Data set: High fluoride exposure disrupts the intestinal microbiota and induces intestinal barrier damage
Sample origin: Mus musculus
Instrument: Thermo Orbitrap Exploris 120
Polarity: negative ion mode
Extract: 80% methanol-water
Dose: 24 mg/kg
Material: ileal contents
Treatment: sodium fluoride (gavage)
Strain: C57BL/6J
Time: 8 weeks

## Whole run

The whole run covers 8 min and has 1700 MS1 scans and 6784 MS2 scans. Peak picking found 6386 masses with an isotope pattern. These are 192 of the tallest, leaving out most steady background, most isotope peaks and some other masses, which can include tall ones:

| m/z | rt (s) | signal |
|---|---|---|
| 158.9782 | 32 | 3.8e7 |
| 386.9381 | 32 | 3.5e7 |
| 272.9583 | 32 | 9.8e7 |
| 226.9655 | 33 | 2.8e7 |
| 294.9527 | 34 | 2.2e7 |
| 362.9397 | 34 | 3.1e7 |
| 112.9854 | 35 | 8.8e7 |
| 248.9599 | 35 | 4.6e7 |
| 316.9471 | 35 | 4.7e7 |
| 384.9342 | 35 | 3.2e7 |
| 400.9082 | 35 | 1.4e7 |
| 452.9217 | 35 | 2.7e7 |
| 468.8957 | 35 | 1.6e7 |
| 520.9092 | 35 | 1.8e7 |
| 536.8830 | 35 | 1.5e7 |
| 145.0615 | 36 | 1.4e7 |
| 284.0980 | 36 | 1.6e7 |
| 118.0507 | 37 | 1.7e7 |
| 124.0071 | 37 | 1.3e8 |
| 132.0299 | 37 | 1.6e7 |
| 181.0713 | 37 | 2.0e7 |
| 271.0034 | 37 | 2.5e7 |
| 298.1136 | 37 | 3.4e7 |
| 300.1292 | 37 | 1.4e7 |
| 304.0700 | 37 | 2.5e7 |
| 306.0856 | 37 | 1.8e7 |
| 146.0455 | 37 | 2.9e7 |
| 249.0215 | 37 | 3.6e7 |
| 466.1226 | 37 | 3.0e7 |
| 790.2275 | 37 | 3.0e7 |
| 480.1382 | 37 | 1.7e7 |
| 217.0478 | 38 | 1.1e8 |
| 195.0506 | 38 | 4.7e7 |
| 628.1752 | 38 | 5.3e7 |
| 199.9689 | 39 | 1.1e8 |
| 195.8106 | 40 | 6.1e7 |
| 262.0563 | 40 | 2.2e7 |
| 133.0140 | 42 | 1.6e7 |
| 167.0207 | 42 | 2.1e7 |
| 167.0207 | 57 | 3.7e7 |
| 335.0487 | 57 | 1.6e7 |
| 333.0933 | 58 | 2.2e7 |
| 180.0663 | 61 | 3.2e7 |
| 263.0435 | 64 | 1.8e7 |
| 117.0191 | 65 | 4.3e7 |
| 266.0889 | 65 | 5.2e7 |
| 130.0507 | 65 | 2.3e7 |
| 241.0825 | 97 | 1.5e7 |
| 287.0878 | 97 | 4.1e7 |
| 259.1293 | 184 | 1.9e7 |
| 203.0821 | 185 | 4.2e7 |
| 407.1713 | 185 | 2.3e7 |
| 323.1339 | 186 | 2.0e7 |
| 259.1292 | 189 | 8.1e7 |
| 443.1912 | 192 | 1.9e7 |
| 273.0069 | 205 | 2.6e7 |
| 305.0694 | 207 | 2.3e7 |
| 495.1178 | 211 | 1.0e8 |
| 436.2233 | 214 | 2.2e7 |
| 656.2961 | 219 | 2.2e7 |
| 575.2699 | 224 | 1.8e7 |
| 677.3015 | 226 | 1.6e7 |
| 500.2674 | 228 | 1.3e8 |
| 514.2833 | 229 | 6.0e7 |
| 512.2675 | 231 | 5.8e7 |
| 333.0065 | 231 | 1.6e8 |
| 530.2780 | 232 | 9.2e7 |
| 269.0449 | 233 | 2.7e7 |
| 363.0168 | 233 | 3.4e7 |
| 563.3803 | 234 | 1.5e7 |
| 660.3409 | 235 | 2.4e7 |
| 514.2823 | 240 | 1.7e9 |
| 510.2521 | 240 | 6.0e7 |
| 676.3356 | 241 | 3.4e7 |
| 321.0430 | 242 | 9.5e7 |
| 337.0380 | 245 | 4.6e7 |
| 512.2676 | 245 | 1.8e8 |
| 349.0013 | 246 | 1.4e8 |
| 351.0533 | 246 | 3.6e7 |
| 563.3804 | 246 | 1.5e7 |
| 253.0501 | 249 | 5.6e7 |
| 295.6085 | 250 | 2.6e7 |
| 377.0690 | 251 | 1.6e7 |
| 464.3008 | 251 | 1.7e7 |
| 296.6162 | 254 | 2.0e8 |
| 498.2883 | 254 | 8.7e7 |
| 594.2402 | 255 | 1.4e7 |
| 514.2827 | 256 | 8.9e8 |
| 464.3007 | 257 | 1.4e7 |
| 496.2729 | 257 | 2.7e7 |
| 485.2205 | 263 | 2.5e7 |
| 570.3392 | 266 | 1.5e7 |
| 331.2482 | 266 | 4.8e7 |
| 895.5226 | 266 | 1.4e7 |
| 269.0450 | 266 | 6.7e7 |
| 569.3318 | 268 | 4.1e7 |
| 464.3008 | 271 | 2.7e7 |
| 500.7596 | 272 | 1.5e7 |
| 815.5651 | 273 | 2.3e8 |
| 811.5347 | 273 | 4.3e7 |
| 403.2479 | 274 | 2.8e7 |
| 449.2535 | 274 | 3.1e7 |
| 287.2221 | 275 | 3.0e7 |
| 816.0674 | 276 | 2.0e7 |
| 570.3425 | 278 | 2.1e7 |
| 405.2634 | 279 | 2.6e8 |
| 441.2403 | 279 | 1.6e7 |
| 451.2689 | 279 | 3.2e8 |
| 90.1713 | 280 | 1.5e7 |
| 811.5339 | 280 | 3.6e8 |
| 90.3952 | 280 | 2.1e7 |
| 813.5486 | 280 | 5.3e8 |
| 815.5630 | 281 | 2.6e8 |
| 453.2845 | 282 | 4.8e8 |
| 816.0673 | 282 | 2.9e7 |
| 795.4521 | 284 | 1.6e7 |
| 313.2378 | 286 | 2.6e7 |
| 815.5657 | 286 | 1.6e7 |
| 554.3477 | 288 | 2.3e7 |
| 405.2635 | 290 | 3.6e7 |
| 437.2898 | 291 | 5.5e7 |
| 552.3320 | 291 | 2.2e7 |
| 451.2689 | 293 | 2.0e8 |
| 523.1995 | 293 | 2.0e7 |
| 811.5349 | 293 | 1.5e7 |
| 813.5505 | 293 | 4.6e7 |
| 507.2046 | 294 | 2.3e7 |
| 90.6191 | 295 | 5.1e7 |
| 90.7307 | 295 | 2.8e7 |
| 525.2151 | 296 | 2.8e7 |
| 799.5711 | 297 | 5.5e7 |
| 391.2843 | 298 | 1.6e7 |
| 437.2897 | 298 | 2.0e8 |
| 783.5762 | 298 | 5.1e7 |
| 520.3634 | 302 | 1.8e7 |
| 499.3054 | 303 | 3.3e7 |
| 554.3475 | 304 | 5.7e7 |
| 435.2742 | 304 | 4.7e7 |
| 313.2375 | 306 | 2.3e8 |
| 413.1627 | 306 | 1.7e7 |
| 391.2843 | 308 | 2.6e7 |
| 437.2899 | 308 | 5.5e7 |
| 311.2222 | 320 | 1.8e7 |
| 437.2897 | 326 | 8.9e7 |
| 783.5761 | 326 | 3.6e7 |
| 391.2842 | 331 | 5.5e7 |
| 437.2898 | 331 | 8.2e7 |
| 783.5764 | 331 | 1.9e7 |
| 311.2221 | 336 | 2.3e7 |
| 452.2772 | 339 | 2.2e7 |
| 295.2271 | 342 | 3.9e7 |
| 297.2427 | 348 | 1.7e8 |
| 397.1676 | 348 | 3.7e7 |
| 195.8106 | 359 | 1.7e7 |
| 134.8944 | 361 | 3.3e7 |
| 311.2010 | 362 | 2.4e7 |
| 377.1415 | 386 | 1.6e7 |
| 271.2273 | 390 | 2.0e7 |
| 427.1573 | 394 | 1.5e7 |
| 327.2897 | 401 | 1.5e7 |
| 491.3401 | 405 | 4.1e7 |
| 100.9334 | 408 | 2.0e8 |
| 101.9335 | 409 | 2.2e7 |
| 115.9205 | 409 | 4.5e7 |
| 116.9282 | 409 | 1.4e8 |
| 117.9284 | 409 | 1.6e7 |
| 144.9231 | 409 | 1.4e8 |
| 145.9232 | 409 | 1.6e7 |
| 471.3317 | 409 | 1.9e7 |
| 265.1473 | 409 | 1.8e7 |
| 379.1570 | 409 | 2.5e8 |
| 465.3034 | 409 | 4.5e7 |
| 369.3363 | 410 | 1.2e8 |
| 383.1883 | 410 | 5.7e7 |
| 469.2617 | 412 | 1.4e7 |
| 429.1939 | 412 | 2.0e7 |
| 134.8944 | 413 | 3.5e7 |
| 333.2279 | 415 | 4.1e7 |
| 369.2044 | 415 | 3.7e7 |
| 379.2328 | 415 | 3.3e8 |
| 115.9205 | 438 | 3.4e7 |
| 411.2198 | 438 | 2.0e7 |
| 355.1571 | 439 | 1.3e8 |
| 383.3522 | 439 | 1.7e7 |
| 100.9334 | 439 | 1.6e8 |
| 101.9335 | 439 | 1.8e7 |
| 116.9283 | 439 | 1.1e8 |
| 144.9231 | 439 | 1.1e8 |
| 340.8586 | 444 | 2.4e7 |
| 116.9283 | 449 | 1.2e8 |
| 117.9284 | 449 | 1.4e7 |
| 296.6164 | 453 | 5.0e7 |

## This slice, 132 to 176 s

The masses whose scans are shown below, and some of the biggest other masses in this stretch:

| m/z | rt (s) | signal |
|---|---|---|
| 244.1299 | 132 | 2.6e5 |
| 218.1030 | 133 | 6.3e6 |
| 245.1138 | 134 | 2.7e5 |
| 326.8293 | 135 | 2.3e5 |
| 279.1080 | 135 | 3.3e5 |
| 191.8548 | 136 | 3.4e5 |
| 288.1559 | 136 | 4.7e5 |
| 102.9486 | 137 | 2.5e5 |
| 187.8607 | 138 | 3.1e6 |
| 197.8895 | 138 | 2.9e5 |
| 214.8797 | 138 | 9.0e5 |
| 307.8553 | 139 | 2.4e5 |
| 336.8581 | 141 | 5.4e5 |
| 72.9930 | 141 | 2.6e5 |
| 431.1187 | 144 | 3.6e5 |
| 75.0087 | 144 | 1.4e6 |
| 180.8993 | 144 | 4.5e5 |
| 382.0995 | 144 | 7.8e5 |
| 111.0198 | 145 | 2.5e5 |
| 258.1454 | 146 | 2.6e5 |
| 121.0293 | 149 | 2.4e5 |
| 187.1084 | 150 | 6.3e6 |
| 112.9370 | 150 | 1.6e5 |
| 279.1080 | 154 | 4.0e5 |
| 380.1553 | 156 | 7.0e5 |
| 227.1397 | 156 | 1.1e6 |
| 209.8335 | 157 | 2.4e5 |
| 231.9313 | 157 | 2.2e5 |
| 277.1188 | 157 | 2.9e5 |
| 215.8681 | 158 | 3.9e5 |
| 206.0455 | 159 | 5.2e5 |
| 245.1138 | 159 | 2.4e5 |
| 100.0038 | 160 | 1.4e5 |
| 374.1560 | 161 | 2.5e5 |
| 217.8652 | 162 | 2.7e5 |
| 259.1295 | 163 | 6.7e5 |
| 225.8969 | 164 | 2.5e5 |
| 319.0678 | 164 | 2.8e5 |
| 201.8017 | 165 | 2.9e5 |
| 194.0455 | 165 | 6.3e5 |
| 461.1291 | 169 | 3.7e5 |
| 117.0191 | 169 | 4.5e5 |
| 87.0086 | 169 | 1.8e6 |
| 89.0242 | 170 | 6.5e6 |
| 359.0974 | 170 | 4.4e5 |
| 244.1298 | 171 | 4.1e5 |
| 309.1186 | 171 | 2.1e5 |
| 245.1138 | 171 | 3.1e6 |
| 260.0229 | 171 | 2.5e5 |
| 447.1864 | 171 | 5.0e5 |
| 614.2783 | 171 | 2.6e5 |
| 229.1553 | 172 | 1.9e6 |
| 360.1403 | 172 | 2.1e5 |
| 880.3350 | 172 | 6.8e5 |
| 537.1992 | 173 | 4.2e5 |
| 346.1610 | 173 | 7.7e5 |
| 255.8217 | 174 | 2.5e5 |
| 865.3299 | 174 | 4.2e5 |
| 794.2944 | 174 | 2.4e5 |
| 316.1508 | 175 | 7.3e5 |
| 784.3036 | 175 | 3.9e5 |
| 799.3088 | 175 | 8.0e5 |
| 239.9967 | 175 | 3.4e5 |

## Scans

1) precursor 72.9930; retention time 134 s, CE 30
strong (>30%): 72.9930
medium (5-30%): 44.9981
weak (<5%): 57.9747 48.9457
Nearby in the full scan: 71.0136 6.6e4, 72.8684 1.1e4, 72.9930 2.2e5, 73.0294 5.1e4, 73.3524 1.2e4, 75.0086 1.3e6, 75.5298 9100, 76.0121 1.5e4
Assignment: Composition C2HO3-; not identified further. (p = 1.00).
Peak assignments: 44.9981 CHO2- (CO lost); 72.9930 C2HO3- precursor
Possible structures for C2H2O3 [M-H]- (probability): 0.21 glyoxylate, O=CC(=O)O; 0.79 other

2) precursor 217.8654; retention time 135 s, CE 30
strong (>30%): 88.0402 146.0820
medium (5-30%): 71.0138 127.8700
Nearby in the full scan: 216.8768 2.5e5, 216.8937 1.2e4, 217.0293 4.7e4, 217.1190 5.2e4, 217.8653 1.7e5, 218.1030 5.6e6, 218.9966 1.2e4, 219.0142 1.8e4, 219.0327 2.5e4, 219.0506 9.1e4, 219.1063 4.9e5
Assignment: Likely inorganic or metal-containing ion. A better scan would help confirm this. (p = 0.78) The spectrum may be mixed.

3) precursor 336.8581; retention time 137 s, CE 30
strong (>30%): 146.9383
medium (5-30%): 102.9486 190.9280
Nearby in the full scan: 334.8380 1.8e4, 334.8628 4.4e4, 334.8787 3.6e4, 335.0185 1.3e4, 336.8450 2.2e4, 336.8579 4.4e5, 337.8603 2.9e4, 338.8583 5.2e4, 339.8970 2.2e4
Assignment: Likely inorganic or metal-containing ion. (p = 0.80)

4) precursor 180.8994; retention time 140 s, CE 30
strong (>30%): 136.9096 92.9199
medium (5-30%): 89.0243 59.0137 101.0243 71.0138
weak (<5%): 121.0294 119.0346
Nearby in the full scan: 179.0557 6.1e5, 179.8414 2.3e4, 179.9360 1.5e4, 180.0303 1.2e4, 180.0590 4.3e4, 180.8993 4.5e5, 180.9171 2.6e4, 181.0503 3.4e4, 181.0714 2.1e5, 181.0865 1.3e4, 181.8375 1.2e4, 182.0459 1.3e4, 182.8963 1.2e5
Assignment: Likely inorganic or metal-containing ion. (p = 0.80)

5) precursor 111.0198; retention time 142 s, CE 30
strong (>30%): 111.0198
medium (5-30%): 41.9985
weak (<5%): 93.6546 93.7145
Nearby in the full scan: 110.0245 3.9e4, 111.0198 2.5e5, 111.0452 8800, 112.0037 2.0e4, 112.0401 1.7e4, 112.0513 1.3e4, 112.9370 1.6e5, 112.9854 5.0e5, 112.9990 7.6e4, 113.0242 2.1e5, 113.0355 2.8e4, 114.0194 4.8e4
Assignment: Likely formula C4H4N2O2 ([M-H]-, ion C4H3N2O2-). A better scan would help confirm this. (p = 0.73).
Peak assignments: 41.9985 CNO- (C3H3NO lost); 111.0198 C4H3N2O2- precursor

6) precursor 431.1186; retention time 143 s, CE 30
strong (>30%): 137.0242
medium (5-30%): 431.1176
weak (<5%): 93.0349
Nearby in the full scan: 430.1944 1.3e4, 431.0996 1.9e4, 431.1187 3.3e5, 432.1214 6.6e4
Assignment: Likely formula C18H24O12 ([M-H]-, ion C18H23O12-). (p = 0.99).
Peak assignments: 137.0242 C7H5O3-; 431.1176 C18H23O12- precursor
Possible structures for C18H24O12 [M-H]- (probability): 0.15 O=C(O)c1ccc(OC2OC(CO)C(O)C(O)C2OC2OCC(O)(CO)C2O)cc1 (in silico); 0.06 O=C(O)c1ccc(OC2OC(COC3OCC(O)(CO)C3O)C(O)C(O)C2O)cc1; 0.05 Apiosylglucosyl 4-hydroxybenzoate, O=C(OC1OC(COC2OCC(O)(CO)C2O)C(O)C(O)C1O)c1ccc(O)cc1; 0.03 O=C(OC1OC(CO)C(O)C(O)C1OC1OCC(O)(CO)C1O)c1ccc(O)cc1 (in silico); 0.71 other

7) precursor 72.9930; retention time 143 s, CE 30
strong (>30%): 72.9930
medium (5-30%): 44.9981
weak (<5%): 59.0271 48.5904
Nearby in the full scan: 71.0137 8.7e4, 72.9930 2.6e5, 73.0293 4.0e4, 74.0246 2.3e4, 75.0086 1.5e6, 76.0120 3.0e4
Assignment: Composition C2HO3-; not identified further. (p = 1.00).
Peak assignments: 44.9981 CHO2- (CO lost); 72.9930 C2HO3- precursor
Possible structures for C2H2O3 [M-H]- (probability): 0.20 glyoxylate, O=CC(=O)O; 0.80 other

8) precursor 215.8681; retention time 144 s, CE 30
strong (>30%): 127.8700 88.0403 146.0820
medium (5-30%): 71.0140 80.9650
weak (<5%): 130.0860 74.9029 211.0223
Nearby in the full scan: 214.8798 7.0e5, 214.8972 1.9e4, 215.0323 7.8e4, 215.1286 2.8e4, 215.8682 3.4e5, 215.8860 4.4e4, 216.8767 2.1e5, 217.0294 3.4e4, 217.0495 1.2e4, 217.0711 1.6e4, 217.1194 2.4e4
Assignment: Likely inorganic or metal-containing ion. (p = 0.80)

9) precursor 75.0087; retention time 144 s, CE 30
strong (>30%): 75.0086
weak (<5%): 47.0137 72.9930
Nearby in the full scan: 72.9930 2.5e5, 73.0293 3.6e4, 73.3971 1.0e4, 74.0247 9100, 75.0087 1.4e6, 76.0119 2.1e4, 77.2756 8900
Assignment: Composition C2H3O3-; not identified further. May be an in-source fragment. (p = 0.98).
Peak assignments: 47.0137 CH3O2- (CO lost); 75.0086 C2H3O3- precursor

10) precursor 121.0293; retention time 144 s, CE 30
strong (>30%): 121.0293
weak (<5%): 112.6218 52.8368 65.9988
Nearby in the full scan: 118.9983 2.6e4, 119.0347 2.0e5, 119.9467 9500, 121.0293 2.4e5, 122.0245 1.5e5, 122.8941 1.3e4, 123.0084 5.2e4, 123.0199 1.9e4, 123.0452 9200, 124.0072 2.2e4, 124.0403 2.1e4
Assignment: Composition C7H5O2-; not identified further. A better scan would help confirm this.

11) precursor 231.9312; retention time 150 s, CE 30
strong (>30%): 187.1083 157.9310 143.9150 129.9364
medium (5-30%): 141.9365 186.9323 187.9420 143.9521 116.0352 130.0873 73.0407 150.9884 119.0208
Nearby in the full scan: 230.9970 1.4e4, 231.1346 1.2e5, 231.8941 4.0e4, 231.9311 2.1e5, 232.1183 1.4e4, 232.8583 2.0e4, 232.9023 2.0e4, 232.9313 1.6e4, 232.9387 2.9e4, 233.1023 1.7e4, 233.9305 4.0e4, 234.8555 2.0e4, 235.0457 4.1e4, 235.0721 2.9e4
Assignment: Likely inorganic or metal-containing ion. (p = 0.80)

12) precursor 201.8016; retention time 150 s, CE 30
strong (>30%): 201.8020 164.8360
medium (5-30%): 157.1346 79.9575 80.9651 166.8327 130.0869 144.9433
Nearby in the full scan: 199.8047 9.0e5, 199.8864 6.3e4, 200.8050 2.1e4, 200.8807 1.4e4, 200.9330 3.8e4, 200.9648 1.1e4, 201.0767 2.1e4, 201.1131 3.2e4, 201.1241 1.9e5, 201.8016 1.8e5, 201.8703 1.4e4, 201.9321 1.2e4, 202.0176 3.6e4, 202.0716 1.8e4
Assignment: Likely inorganic or metal-containing ion. (p = 0.80) The spectrum may be mixed.

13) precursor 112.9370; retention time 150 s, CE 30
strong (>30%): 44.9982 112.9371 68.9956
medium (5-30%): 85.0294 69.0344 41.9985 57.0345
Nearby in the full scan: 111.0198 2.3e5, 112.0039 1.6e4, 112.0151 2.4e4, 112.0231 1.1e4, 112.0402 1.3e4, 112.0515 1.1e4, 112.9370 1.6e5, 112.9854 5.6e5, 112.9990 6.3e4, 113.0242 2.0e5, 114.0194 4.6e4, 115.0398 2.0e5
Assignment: Formula: undetermined. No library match. The spectrum may be mixed.

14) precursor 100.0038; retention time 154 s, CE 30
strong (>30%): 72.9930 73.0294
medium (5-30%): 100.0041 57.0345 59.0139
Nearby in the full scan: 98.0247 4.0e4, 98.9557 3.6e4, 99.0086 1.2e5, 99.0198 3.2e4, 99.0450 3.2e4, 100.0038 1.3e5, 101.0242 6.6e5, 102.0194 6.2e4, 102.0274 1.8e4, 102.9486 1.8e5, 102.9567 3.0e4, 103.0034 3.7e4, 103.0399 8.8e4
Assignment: Likely formula C3H3NO3 ([M-H]-, ion C3H2NO3-). (p = 0.99).
Peak assignments: 72.9930 C2HO3- (HCN lost); 100.0041 C3H2NO3- precursor
Possible structures for C3H3NO3 [M-H]- (probability): 0.15 2-cyano-2-hydroxyacetic acid, N#CC(O)C(=O)O (in silico); 0.05 [C-]#[N+]C(O)C(=O)O (in silico); 0.80 other

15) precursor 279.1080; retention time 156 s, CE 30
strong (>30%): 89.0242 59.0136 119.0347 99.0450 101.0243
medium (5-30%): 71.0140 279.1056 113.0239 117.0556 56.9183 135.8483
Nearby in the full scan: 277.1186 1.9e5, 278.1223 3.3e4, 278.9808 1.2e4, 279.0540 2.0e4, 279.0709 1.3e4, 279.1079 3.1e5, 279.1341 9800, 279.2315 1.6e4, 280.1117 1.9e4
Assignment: Likely formula C11H20O8 ([M-H]-, ion C11H19O8-). (p = 0.97).
Peak assignments: 59.0136 C2H3O2-; 71.0140 C3H3O2-; 89.0242 C3H5O3-; 99.0450 C5H7O2-; 101.0243 C4H5O3-; 113.0239 C5H5O3-; 117.0556 C5H9O3-; 119.0347 C4H7O4-; 279.1056 C11H19O8- precursor

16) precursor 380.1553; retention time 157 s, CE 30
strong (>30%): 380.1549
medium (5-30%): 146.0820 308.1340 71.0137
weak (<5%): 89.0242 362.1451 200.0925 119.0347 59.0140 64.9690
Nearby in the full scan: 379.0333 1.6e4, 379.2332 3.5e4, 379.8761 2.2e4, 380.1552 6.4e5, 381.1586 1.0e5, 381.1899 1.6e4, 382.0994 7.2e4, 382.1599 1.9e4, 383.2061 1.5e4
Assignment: Composition C15H26NO10-; not identified further. (p = 0.99).
Peak assignments: 59.0140 C2H3O2-; 71.0137 C3H3O2-; 89.0242 C3H5O3-; 119.0347 C4H7O4-; 146.0820 C6H12NO3-; 200.0925 C9H14NO4-; 308.1340 C12H22NO8- (C3H4O2 lost); 362.1451 C15H24NO9- (H2O lost); 380.1549 C15H26NO10- precursor

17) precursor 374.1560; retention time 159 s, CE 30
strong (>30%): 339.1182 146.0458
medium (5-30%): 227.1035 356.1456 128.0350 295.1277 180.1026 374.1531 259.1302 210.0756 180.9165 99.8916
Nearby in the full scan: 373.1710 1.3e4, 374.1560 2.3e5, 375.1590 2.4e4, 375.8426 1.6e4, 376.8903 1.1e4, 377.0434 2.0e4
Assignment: Composition C15H24N3O8-; not identified further. (p = 1.00).
Peak assignments: 128.0350 C5H6NO3-; 146.0458 C5H8NO4-; 180.1026 C10H14NO2-; 227.1035 C10H15N2O4-; 259.1302 C11H19N2O5-; 339.1182 C15H19N2O7- (H2O + NH3 lost); 356.1456 C15H22N3O7- (H2O lost); 374.1531 C15H24N3O8- precursor

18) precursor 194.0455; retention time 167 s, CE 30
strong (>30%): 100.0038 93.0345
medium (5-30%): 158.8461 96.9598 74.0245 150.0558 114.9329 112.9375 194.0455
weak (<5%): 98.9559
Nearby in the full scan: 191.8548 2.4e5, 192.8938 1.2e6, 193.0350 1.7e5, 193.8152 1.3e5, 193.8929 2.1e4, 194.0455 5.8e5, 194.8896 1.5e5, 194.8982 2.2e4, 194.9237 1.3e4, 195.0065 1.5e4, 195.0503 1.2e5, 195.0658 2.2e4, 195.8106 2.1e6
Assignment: Composition C9H8NO4-; not identified further. (p = 1.00). Likely class: Carboxylic acids and derivatives.
Peak assignments: 74.0245 C2H4NO2-; 93.0345 C6H5O-; 100.0038 C3H2NO3- (C6H6O lost); 150.0558 C8H8NO2- (CO2 lost); 194.0455 C9H8NO4- precursor

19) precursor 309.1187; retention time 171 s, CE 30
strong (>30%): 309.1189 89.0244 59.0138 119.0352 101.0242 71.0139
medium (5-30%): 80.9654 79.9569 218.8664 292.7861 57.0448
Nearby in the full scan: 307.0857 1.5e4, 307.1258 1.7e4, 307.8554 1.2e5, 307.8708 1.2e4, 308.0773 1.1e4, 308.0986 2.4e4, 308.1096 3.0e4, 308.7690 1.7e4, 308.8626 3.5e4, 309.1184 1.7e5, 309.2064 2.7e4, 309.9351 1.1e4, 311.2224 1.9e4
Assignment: Composition C12H21O9-; not identified further. (p = 1.00).
Peak assignments: 59.0138 C2H3O2-; 71.0139 C3H3O2-; 89.0244 C3H5O3-; 101.0242 C4H5O3-; 119.0352 C4H7O4-; 309.1189 C12H21O9- precursor

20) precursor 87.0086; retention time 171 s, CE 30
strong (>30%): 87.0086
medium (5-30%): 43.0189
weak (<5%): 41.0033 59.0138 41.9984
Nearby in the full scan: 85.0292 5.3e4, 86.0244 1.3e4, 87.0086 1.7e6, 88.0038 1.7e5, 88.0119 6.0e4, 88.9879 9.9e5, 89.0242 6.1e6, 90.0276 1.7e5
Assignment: Composition C3H3O3-; not identified further. (p = 1.00).
Peak assignments: 41.0033 C2HO- (CH2O2 lost); 43.0189 C2H3O- (CO2 lost); 59.0138 C2H3O2- (CO lost); 87.0086 C3H3O3- precursor

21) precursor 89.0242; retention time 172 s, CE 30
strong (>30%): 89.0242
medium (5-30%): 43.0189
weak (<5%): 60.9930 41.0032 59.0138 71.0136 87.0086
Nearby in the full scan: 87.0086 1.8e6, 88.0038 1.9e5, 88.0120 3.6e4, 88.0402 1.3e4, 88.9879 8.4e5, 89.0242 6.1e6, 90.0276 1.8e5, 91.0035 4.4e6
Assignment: Composition C3H5O3-; not identified further. (p = 1.00).
Peak assignments: 41.0032 C2HO- (CH4O2 lost); 43.0189 C2H3O- (CH2O2 lost); 59.0138 C2H3O2- (CH2O lost); 60.9930 CHO3- (C2H4 lost); 71.0136 C3H3O2- (H2O lost); 89.0242 C3H5O3- precursor

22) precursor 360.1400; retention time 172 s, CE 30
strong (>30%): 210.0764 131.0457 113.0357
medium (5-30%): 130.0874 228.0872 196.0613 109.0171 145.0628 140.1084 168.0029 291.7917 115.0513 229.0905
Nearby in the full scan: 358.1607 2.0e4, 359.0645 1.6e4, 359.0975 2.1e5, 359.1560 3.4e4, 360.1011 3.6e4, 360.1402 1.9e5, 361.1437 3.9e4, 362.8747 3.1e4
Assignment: Composition C14H22N3O8-; not identified further. (p = 0.99).
Peak assignments: 109.0171 C5H3NO2-•; 113.0357 C4H5N2O2-; 115.0513 C4H7N2O2-; 130.0874 C6H12NO2-; 131.0457 C4H7N2O3-; 140.1084 C8H14NO-; 196.0613 C9H10NO4-; 210.0764 C10H12NO4-; 228.0872 C10H14NO5-

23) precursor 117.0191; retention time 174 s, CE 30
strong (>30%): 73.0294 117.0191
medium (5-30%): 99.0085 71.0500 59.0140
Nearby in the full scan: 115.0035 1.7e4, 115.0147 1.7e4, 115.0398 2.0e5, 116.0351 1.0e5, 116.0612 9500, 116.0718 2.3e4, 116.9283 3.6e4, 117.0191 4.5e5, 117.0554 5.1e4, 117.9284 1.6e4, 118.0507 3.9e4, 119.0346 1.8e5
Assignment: Composition C4H5O4-; not identified further. (p = 1.00).
Peak assignments: 59.0140 C2H3O2- (C2H2O2 lost); 73.0294 C3H5O2- (CO2 lost); 99.0085 C4H3O3- (H2O lost); 117.0191 C4H5O4- precursor

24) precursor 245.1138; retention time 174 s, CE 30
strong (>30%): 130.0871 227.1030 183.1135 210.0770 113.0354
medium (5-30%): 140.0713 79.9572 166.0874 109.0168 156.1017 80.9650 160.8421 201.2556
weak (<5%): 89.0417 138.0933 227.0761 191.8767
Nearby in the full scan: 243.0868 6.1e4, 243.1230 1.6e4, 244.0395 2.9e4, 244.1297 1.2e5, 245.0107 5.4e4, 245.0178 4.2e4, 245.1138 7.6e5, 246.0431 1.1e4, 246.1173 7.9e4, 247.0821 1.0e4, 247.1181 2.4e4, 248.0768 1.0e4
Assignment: Likely formula C10H18N2O5 ([M-H]-, ion C10H17N2O5-). (p = 0.98). Likely class: Carboxylic acids and derivatives.
Peak assignments: 113.0354 C4H5N2O2-; 130.0871 C6H12NO2-; 140.0713 C7H10NO2-; 166.0874 C9H12NO2- (CH5NO3 lost); 183.1135 C9H15N2O2- (CH2O3 lost); 210.0770 C10H12NO4- (H2O + NH3 lost); 227.1030 C10H15N2O4- (H2O lost)
Possible structures for C10H18N2O5 [M-H]- (probability): 0.16 aspartylleucine, CC(C)CC(NC(=O)C(N)CC(=O)O)C(=O)O; 0.14 Asp-Ile, CCC(C)C(NC(=O)C(N)CC(=O)O)C(=O)O; 0.70 other

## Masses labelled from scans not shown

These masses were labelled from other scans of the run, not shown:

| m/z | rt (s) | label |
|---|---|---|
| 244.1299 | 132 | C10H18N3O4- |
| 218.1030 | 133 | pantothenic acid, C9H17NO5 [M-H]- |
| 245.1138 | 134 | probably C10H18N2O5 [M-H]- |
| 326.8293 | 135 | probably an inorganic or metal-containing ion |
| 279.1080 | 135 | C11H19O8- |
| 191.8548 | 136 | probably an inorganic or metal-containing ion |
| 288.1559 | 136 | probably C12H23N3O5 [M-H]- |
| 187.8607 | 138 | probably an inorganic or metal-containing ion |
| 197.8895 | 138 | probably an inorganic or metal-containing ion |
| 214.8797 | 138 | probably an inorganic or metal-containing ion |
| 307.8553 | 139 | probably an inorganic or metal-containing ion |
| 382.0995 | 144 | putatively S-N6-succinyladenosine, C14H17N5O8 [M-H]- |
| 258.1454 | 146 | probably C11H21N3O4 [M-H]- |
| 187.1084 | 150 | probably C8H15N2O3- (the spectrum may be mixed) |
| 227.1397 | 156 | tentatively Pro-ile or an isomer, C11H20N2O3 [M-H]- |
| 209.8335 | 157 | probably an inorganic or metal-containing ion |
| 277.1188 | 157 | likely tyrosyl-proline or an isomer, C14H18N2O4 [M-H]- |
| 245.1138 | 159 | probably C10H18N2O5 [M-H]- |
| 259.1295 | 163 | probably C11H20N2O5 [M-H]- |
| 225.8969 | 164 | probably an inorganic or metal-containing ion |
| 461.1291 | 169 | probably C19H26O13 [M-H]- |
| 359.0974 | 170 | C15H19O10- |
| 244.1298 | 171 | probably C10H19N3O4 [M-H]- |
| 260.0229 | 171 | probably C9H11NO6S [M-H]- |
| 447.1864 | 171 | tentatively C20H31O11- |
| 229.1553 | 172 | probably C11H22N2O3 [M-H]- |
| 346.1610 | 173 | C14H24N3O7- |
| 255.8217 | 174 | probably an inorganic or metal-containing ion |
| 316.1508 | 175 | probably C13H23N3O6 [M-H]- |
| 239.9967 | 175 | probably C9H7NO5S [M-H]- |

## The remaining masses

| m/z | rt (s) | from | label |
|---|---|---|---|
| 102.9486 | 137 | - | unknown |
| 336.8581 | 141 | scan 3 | probably an inorganic or metal-containing ion |
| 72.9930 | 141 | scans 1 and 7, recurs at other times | C2HO3- (perhaps background, or a peak's tail) |
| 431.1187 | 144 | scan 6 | probably C18H24O12 [M-H]- |
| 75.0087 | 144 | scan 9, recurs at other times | probably C2H3O3- (perhaps background, or a peak's tail) |
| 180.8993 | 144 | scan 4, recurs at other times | probably an inorganic or metal-containing ion (perhaps background, or a peak's tail) |
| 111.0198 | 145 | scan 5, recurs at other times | probably C4H4N2O2 [M-H]- (perhaps background, or a peak's tail) |
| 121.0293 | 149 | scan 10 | probably C7H5O2- |
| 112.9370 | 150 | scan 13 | unknown |
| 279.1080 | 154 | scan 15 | probably C11H20O8 [M-H]- |
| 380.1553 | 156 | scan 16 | C15H26NO10- |
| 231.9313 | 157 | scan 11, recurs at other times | probably an inorganic or metal-containing ion (perhaps background, or a peak's tail) |
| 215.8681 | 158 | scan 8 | probably an inorganic or metal-containing ion |
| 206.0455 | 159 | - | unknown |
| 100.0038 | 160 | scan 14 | probably C3H3NO3 [M-H]- |
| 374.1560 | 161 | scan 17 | C15H24N3O8- |
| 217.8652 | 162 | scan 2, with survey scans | probably an isotope peak of 215.8681 |
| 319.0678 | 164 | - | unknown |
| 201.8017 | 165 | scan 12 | probably an inorganic or metal-containing ion |
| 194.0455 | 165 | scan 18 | C9H8NO4- |
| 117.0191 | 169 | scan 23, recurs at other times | C4H5O4- (perhaps background, or a peak's tail) |
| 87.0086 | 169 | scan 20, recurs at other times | C3H3O3- (perhaps background, or a peak's tail) |
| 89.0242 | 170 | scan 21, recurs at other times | C3H5O3- (perhaps background, or a peak's tail) |
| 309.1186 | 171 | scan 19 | C12H21O9- |
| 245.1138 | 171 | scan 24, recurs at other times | probably C10H18N2O5 [M-H]- (perhaps background, or a peak's tail) |
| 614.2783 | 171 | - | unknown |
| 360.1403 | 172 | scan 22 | C14H22N3O8- |
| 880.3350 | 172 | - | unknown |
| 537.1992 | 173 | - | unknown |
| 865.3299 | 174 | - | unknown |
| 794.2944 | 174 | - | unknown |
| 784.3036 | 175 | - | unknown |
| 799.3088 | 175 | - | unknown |